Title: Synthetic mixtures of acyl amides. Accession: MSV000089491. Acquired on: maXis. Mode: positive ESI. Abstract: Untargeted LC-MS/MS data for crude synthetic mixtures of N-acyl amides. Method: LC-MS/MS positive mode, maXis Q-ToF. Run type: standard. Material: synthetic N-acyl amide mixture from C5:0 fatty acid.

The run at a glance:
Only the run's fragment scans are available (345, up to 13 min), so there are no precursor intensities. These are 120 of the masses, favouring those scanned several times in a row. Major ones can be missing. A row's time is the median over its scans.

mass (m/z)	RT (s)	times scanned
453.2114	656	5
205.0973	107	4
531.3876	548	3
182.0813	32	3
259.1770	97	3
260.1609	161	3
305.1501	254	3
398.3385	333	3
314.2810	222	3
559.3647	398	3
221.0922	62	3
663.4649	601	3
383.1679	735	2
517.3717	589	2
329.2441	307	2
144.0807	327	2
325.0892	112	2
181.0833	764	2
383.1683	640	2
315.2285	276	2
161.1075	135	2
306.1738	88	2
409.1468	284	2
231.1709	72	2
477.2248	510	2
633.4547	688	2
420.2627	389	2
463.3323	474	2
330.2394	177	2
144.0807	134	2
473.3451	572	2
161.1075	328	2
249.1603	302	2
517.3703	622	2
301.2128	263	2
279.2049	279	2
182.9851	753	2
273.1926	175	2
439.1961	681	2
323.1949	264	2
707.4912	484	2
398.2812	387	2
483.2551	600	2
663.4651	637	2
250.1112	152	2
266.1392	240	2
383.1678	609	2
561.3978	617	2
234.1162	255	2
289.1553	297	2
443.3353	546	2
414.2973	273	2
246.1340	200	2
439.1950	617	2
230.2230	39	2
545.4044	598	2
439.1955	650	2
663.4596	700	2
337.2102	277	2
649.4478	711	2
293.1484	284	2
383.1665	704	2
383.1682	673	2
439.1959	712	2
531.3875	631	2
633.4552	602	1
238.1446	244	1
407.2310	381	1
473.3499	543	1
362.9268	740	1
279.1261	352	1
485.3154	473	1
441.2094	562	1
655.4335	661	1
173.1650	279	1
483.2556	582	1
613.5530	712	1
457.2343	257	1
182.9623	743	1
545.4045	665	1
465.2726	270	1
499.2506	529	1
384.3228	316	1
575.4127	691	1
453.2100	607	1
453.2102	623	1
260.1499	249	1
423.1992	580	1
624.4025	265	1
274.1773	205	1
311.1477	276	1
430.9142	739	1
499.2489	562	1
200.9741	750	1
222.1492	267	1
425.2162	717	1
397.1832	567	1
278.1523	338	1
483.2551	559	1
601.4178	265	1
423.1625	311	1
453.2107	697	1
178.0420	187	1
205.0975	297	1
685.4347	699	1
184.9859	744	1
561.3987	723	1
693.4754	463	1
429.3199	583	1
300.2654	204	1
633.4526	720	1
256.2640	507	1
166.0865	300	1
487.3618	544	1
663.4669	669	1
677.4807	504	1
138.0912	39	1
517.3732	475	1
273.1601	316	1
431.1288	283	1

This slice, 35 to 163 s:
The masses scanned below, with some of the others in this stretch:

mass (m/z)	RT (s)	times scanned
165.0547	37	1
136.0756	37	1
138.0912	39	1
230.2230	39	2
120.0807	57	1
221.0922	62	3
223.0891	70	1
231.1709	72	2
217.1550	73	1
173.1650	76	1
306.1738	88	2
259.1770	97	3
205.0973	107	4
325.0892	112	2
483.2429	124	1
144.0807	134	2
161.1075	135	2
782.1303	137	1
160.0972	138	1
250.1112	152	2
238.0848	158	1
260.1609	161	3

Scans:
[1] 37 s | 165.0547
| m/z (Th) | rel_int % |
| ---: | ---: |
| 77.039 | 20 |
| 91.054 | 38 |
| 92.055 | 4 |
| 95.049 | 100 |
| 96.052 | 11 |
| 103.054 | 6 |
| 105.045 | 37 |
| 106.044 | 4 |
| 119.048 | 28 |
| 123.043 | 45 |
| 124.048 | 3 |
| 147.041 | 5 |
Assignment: Tentative composition C9H9O3+. This ion alone may not settle the call. Confidence 0.85.
Fragment ions: 77.039 = C6H5+ (C3H4O3 lost); 91.054 = C7H7+ (C2H2O3 lost); 95.049 = C6H7O+ (C3H2O2 lost); 103.054 = C8H7+ (CH2O3 lost)

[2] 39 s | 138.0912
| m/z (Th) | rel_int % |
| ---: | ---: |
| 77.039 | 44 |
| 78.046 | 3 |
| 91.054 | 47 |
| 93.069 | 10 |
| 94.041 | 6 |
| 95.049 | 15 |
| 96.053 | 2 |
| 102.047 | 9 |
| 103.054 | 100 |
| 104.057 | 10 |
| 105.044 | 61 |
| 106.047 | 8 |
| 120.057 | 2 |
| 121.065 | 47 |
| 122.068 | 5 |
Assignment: Composition C8H12NO+; not identified further. Confidence 1.00. Class: Benzene and substituted derivatives.
Fragment ions: 77.039 = C6H5+ (C2H7NO lost); 91.054 = C7H7+ (CH5NO lost); 93.069 = C7H9+ (CH3NO lost); 95.049 = C6H7O+ (C2H5N lost); 103.054 = C8H7+ (H2O + NH3 lost); 121.065 = C8H9O+ (NH3 lost)

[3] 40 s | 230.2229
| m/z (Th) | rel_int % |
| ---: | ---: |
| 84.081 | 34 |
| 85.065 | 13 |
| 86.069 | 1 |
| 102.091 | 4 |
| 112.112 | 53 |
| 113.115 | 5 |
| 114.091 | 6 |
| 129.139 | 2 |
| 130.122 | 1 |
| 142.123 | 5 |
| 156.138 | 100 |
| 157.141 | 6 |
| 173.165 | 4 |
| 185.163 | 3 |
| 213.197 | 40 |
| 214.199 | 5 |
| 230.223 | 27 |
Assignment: Likely formula C12H27N3O ([M+H]+, ion C12H28N3O+). Confidence 0.99. Class: Carboximidic acids and derivatives.
Fragment ions: 84.081 = C5H10N+ (C7H18N2O lost); 85.065 = C5H9O+ (C7H19N3 lost); 102.091 = C5H12NO+ (C7H16N2 lost); 112.112 = C7H14N+ (C5H14N2O lost); 114.091 = C6H12NO+ (C6H16N2 lost); 142.123 = C8H16NO+ (C4H12N2 lost); 156.138 = C9H18NO+ (C3H10N2 lost); 173.165 = C9H21N2O+ (C3H7N lost); 213.197 = C12H25N2O+ (NH3 lost); 230.223 = C12H28N3O+ (precursor)
Ranked candidates for C12H27N3O [M+H]+: CC(C)CC(=O)NCCCCNCCCN (in silico) (11%); spermidine-C5:0, CCCCC(=O)NCCCCNCCCN (10%); other (79%)

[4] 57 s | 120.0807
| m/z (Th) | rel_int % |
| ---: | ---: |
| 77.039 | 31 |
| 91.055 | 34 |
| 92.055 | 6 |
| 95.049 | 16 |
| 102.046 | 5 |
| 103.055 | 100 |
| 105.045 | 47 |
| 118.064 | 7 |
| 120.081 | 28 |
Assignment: Composition C8H10N+; not identified further. Confidence 1.00.
Fragment ions: 77.039 = C6H5+ (C2H5N lost); 91.055 = C7H7+ (CH3N lost); 103.055 = C8H7+ (NH3 lost); 120.081 = C8H10N+ (precursor)

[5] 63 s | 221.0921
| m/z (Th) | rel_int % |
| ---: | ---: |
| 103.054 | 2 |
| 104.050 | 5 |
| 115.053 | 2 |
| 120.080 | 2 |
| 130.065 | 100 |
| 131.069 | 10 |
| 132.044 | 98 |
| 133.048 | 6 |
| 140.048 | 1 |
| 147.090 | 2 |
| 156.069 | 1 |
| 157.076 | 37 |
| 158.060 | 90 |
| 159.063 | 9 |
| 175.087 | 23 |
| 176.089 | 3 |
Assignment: Likely formula C11H12N2O3 ([M+H]+, ion C11H13N2O3+). Confidence 0.99. Class: Indoles and derivatives.
Fragment ions: 104.050 = C7H6N+ (C4H7NO3 lost); 130.065 = C9H8N+ (C2H5NO3 lost); 132.044 = C8H6NO+ (C3H7NO2 lost); 157.076 = C10H9N2+ (CH2O2 + H2O lost); 158.060 = C10H8NO+ (CH5NO2 lost); 175.087 = C10H11N2O+ (CH2O2 lost)
Ranked candidates for C11H12N2O3 [M+H]+: Oxindolylalanine, NC(CC1C(=O)Nc2ccccc21)C(=O)O (39%); 2-amino-3-(3-hydroxyindol-3-yl)propanoic acid, NC(CC1(O)C=Nc2ccccc21)C(=O)O (5%); 2-(3-amino-2-oxo-3,4-dihydro-1H-quinolin-4-yl)acetic acid, NC1C(=O)Nc2ccccc2C1CC(=O)O (4%); NC1CC2(O)C(O)c3ccccc3N2C1=O (in silico) (3%); other (49%)

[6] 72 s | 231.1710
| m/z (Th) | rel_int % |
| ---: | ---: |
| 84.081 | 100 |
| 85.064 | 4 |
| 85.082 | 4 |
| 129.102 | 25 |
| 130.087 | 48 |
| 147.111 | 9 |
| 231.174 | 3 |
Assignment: Likely formula C11H22N2O3 ([M+H]+, ion C11H23N2O3+). Confidence 0.96. Class: Carboxylic acids and derivatives.
Fragment ions: 84.081 = C5H10N+ (C6H13NO3 lost); 129.102 = C6H13N2O+ (C5H10O2 lost); 130.087 = C6H12NO2+ (C5H11NO lost)
Ranked candidates for C11H22N2O3 [M+H]+: 6-amino-2-(3-methylbutanoylamino)hexanoic acid, CC(C)CC(=O)NC(CCCCN)C(=O)O (12%); Lys-C5:0, CCCCC(=O)NC(CCCCN)C(=O)O (in silico) (12%); 2-amino-6-(pentanoylamino)hexanoic acid, CCCCC(=O)NCCCCC(N)C(=O)O (in silico) (3%); other (73%)

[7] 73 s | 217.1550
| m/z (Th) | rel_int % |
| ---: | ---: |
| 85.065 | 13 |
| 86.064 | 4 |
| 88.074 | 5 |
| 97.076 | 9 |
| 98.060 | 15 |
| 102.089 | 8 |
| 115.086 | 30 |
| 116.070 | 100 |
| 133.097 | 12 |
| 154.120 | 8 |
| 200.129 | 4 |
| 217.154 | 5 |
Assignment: Likely formula C10H20N2O3 ([M+H]+, ion C10H21N2O3+). Confidence 1.00. Class: Carboxylic acids and derivatives.
Fragment ions: 85.065 = C5H9O+ (C5H12N2O2 lost); 97.076 = C5H9N2+ (C5H12O3 lost); 98.060 = C5H8NO+ (C5H13NO2 lost); 115.086 = C5H11N2O+ (C5H10O2 lost); 116.070 = C5H10NO2+ (C5H11NO lost); 133.097 = C5H13N2O2+ (C5H8O lost); 217.154 = C10H21N2O3+ (precursor)

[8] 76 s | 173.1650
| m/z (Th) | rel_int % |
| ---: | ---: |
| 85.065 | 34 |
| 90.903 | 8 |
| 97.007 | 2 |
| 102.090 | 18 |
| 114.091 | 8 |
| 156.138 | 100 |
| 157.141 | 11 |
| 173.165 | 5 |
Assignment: Likely formula C9H20N2O ([M+H]+, ion C9H21N2O+). Confidence 0.96.
Fragment ions: 85.065 = C5H9O+ (C4H12N2 lost); 114.091 = C6H12NO+ (C3H9N lost); 156.138 = C9H18NO+ (NH3 lost); 173.165 = C9H21N2O+ (precursor)

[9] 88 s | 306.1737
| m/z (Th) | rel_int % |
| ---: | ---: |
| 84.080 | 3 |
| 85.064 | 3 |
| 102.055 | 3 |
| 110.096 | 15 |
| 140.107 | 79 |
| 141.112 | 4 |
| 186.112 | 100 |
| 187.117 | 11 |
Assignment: Candidate ion formulas, none certain: C14H28NO4S+ 0.84. If right, neutral C14H27NO4S, [M+H]+. If C14H28NO4S+: fragment formulas: 186.112 C9H16NO3+, 140.107 C8H14NO+, 110.096 C7H12N+.

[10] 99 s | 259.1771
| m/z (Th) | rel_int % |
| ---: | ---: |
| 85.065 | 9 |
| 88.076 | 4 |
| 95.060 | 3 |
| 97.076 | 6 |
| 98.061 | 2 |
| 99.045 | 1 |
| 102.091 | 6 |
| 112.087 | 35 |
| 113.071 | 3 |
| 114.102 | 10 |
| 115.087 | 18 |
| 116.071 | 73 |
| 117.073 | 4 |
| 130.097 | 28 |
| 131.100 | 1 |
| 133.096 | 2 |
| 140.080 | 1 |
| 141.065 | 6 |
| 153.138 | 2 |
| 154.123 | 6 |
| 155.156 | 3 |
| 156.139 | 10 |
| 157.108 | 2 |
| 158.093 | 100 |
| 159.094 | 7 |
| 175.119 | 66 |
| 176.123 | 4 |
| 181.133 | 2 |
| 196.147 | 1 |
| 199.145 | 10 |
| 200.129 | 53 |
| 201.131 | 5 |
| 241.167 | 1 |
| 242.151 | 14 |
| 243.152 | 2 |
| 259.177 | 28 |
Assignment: Likely formula C11H22N4O3 ([M+H]+, ion C11H23N4O3+). Confidence 0.98. Class: Carboxylic acids and derivatives.
Fragment ions: 85.065 = C5H9O+ (C6H14N4O2 lost); 97.076 = C5H9N2+ (C6H14N2O3 lost); 102.091 = C5H12NO+ (C6H11N3O2 lost); 112.087 = C5H10N3+ (C6H13NO3 lost); 114.102 = C5H12N3+ (C6H11NO3 lost); 115.087 = C5H11N2O+ (C6H12N2O2 lost); 116.071 = C5H10NO2+ (C6H13N3O lost); 130.097 = C5H12N3O+ (C6H11NO2 lost); 141.065 = C6H9N2O2+ (C5H14N2O lost); 154.123 = C9H16NO+ (C2H7N3O2 lost); 156.139 = C9H18NO+ (C2H5N3O2 lost); 158.093 = C6H12N3O2+ (C5H11NO lost); 175.119 = C6H15N4O2+ (C5H8O lost); 199.145 = C10H19N2O2+ (CH4N2O lost); 200.129 = C10H18NO3+ (CH5N3 lost); 242.151 = C11H20N3O3+ (NH3 lost); 259.177 = C11H23N4O3+ (precursor)
Ranked candidates for C11H22N4O3 [M+H]+: Arg-C5:0, CCCCC(=O)NC(CCCNC(=N)N)C(=O)O (in silico) (12%); CC(C)CC(=O)NC(CCCNC(=N)N)C(=O)O (in silico) (6%); other (82%)

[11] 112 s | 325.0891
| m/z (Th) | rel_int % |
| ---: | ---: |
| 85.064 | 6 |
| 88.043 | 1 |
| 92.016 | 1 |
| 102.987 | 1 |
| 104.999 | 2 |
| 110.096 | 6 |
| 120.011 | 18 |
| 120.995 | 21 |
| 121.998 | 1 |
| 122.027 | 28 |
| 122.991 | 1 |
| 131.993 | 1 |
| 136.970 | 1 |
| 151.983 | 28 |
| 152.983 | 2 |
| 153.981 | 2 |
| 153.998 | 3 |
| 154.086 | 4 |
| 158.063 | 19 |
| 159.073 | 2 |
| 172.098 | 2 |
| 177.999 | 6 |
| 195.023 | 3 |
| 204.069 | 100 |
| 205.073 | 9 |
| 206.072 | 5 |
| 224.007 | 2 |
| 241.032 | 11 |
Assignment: Likely formula C11H20N2O5S2 ([M+H]+, ion C11H21N2O5S2+). Confidence 0.98.
Fragment ions: 85.064 = C5H9O+; 110.096 = C7H12N+; 120.011 = C3H6NO2S+; 120.995 = C3H5O3S+; 122.027 = C3H8NO2S+; 151.983 = C3H6NO2S2+ (C8H15NO3 lost); 158.063 = C7H12NOS+ (C4H9NO4S lost); 177.999 = C5H8NO2S2+ (C6H13NO3 lost); 204.069 = C8H14NO3S+ (C3H7NO2S lost)
Ranked candidates for C11H20N2O5S2 [M+H]+: CCCCC(=O)NC(CSSCC(N)C(=O)O)C(=O)O (in silico) (22%); other (78%)

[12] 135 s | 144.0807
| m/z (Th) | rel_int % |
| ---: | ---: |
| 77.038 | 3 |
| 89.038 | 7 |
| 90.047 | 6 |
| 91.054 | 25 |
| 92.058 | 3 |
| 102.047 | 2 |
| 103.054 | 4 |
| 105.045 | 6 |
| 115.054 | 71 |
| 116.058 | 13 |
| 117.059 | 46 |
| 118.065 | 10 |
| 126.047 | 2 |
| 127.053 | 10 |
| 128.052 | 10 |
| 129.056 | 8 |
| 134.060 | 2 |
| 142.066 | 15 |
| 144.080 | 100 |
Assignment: Composition C10H10N+; not identified further.

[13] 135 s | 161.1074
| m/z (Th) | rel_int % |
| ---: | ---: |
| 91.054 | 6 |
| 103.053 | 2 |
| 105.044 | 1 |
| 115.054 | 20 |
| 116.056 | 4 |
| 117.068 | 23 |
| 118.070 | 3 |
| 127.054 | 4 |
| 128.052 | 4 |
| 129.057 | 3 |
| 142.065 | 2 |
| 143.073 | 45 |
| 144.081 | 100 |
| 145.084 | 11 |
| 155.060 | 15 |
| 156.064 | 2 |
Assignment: Likely Tryptamine, NCCc1c[nH]c2ccccc12 (C10H12N2, [M+H]+). Confidence 0.83. Class: Indoles and derivatives.
Fragment ions: 91.054 = C7H7+ (C3H6N2 lost); 115.054 = C9H7+ (CH6N2 lost); 143.073 = C10H9N+•; 144.081 = C10H10N+ (NH3 lost)
Ranked candidates for C10H12N2 [M+H]+: Tryptamine, NCCc1c[nH]c2ccccc12 (83%); other (17%)

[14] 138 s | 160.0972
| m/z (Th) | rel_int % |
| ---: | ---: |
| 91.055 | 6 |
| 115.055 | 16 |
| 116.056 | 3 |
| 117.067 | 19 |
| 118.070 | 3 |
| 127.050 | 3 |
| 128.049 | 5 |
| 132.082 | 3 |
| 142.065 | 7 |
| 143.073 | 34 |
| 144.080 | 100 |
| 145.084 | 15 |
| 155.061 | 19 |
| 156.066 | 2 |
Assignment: Composition C7H14NO3+; not identified further. Much of the strong signal is not assigned to this ion.

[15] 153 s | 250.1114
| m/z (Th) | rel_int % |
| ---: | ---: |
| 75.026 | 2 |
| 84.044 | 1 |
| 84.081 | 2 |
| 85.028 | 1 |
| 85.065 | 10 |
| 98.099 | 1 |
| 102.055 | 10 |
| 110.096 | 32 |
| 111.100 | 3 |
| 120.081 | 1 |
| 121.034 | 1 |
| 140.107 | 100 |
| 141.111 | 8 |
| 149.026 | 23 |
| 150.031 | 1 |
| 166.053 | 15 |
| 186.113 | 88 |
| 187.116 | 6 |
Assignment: Likely formula C10H19NO4S ([M+H]+, ion C10H20NO4S+). Confidence 0.99. Class: Carboxylic acids and derivatives.
Fragment ions: 85.065 = C5H9O+ (C5H11NO3S lost); 102.055 = C4H8NO2+ (C6H12O2S lost); 110.096 = C7H12N+ (C3H8O4S lost); 140.107 = C8H14NO+ (C2H6O3S lost); 149.026 = C5H9O3S+ (C5H11NO lost); 166.053 = C5H12NO3S+ (C5H8O lost); 186.113 = C9H16NO3+ (CH4OS lost)

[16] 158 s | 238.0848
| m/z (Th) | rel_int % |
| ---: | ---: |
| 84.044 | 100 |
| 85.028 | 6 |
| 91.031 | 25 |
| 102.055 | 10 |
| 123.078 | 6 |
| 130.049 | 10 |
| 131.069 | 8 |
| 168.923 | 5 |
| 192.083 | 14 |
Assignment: Likely formula C9H16ClNO4 ([M+H]+, ion C9H17ClNO4+). Confidence 0.85.
Fragment ions: 84.044 = C4H6NO+ (C5H11ClO3 lost); 85.028 = C4H5O2+ (C5H12ClNO2 lost); 91.031 = C4H8Cl+ (C5H9NO4 lost); 102.055 = C4H8NO2+ (C5H9ClO2 lost); 130.049 = C5H8NO3+ (C4H9ClO lost); 131.069 = C6H11O3+ (C3H6ClNO lost)
Ranked candidates for C9H16ClNO4 [M+H]+: NC(CCC(=O)OCCCCCl)C(=O)O (in silico) (19%); other (81%)

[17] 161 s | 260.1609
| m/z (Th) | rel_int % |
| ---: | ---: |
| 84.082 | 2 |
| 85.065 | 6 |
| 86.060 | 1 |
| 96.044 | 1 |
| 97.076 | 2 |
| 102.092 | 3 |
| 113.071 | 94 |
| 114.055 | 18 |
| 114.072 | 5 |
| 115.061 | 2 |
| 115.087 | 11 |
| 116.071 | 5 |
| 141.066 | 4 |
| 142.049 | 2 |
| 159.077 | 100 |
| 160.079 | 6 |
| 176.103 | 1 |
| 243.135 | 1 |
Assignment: Likely formula C11H21N3O4 ([M+H]+, ion C11H22N3O4+). Confidence 0.99. Class: Carboxylic acids and derivatives.
Fragment ions: 85.065 = C5H9O+ (C6H13N3O3 lost); 113.071 = C5H9N2O+ (C6H13NO3 lost); 114.055 = C5H8NO2+ (C6H14N2O2 lost); 115.087 = C5H11N2O+ (C6H11NO3 lost); 116.071 = C5H10NO2+ (C6H12N2O2 lost); 159.077 = C6H11N2O3+ (C5H11NO lost)
Ranked candidates for C11H21N3O4 [M+H]+: Citrulline-C5:0, CCCCC(=O)NC(CCCNC(N)=O)C(=O)O (in silico) (10%); other (90%)

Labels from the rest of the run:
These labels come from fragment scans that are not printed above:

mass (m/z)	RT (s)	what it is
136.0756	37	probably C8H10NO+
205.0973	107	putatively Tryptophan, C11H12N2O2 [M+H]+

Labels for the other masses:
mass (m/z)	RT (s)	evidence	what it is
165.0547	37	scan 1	tentatively C9H9O3+
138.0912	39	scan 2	C8H12NO+
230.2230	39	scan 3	probably C12H27N3O [M+H]+
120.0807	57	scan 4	C8H10N+
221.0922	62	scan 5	probably C11H12N2O3 [M+H]+
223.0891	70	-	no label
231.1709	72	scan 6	probably C11H22N2O3 [M+H]+
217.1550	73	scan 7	probably C10H20N2O3 [M+H]+
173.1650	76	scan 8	probably C9H20N2O [M+H]+
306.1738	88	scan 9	no label
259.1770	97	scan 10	probably C11H22N4O3 [M+H]+
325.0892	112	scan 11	probably C11H20N2O5S2 [M+H]+
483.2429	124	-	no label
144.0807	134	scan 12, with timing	probably [M+H-NH3]+ of the molecule that gives 161.1075 (likely Tryptamine)
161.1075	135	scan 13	likely Tryptamine, C10H12N2 [M+H]+
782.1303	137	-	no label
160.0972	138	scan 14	probably C7H14NO3+ (the spectrum may be mixed)
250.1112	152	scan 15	probably C10H19NO4S [M+H]+
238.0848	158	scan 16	probably C9H16ClNO4 [M+H]+
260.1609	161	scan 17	probably C11H21N3O4 [M+H]+

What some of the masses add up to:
- At 135 s, 2 masses probably come from one molecule, likely Tryptamine (C10H12N2): 161.1075 [M+H]+ and 144.0807 [M+H-NH3]+.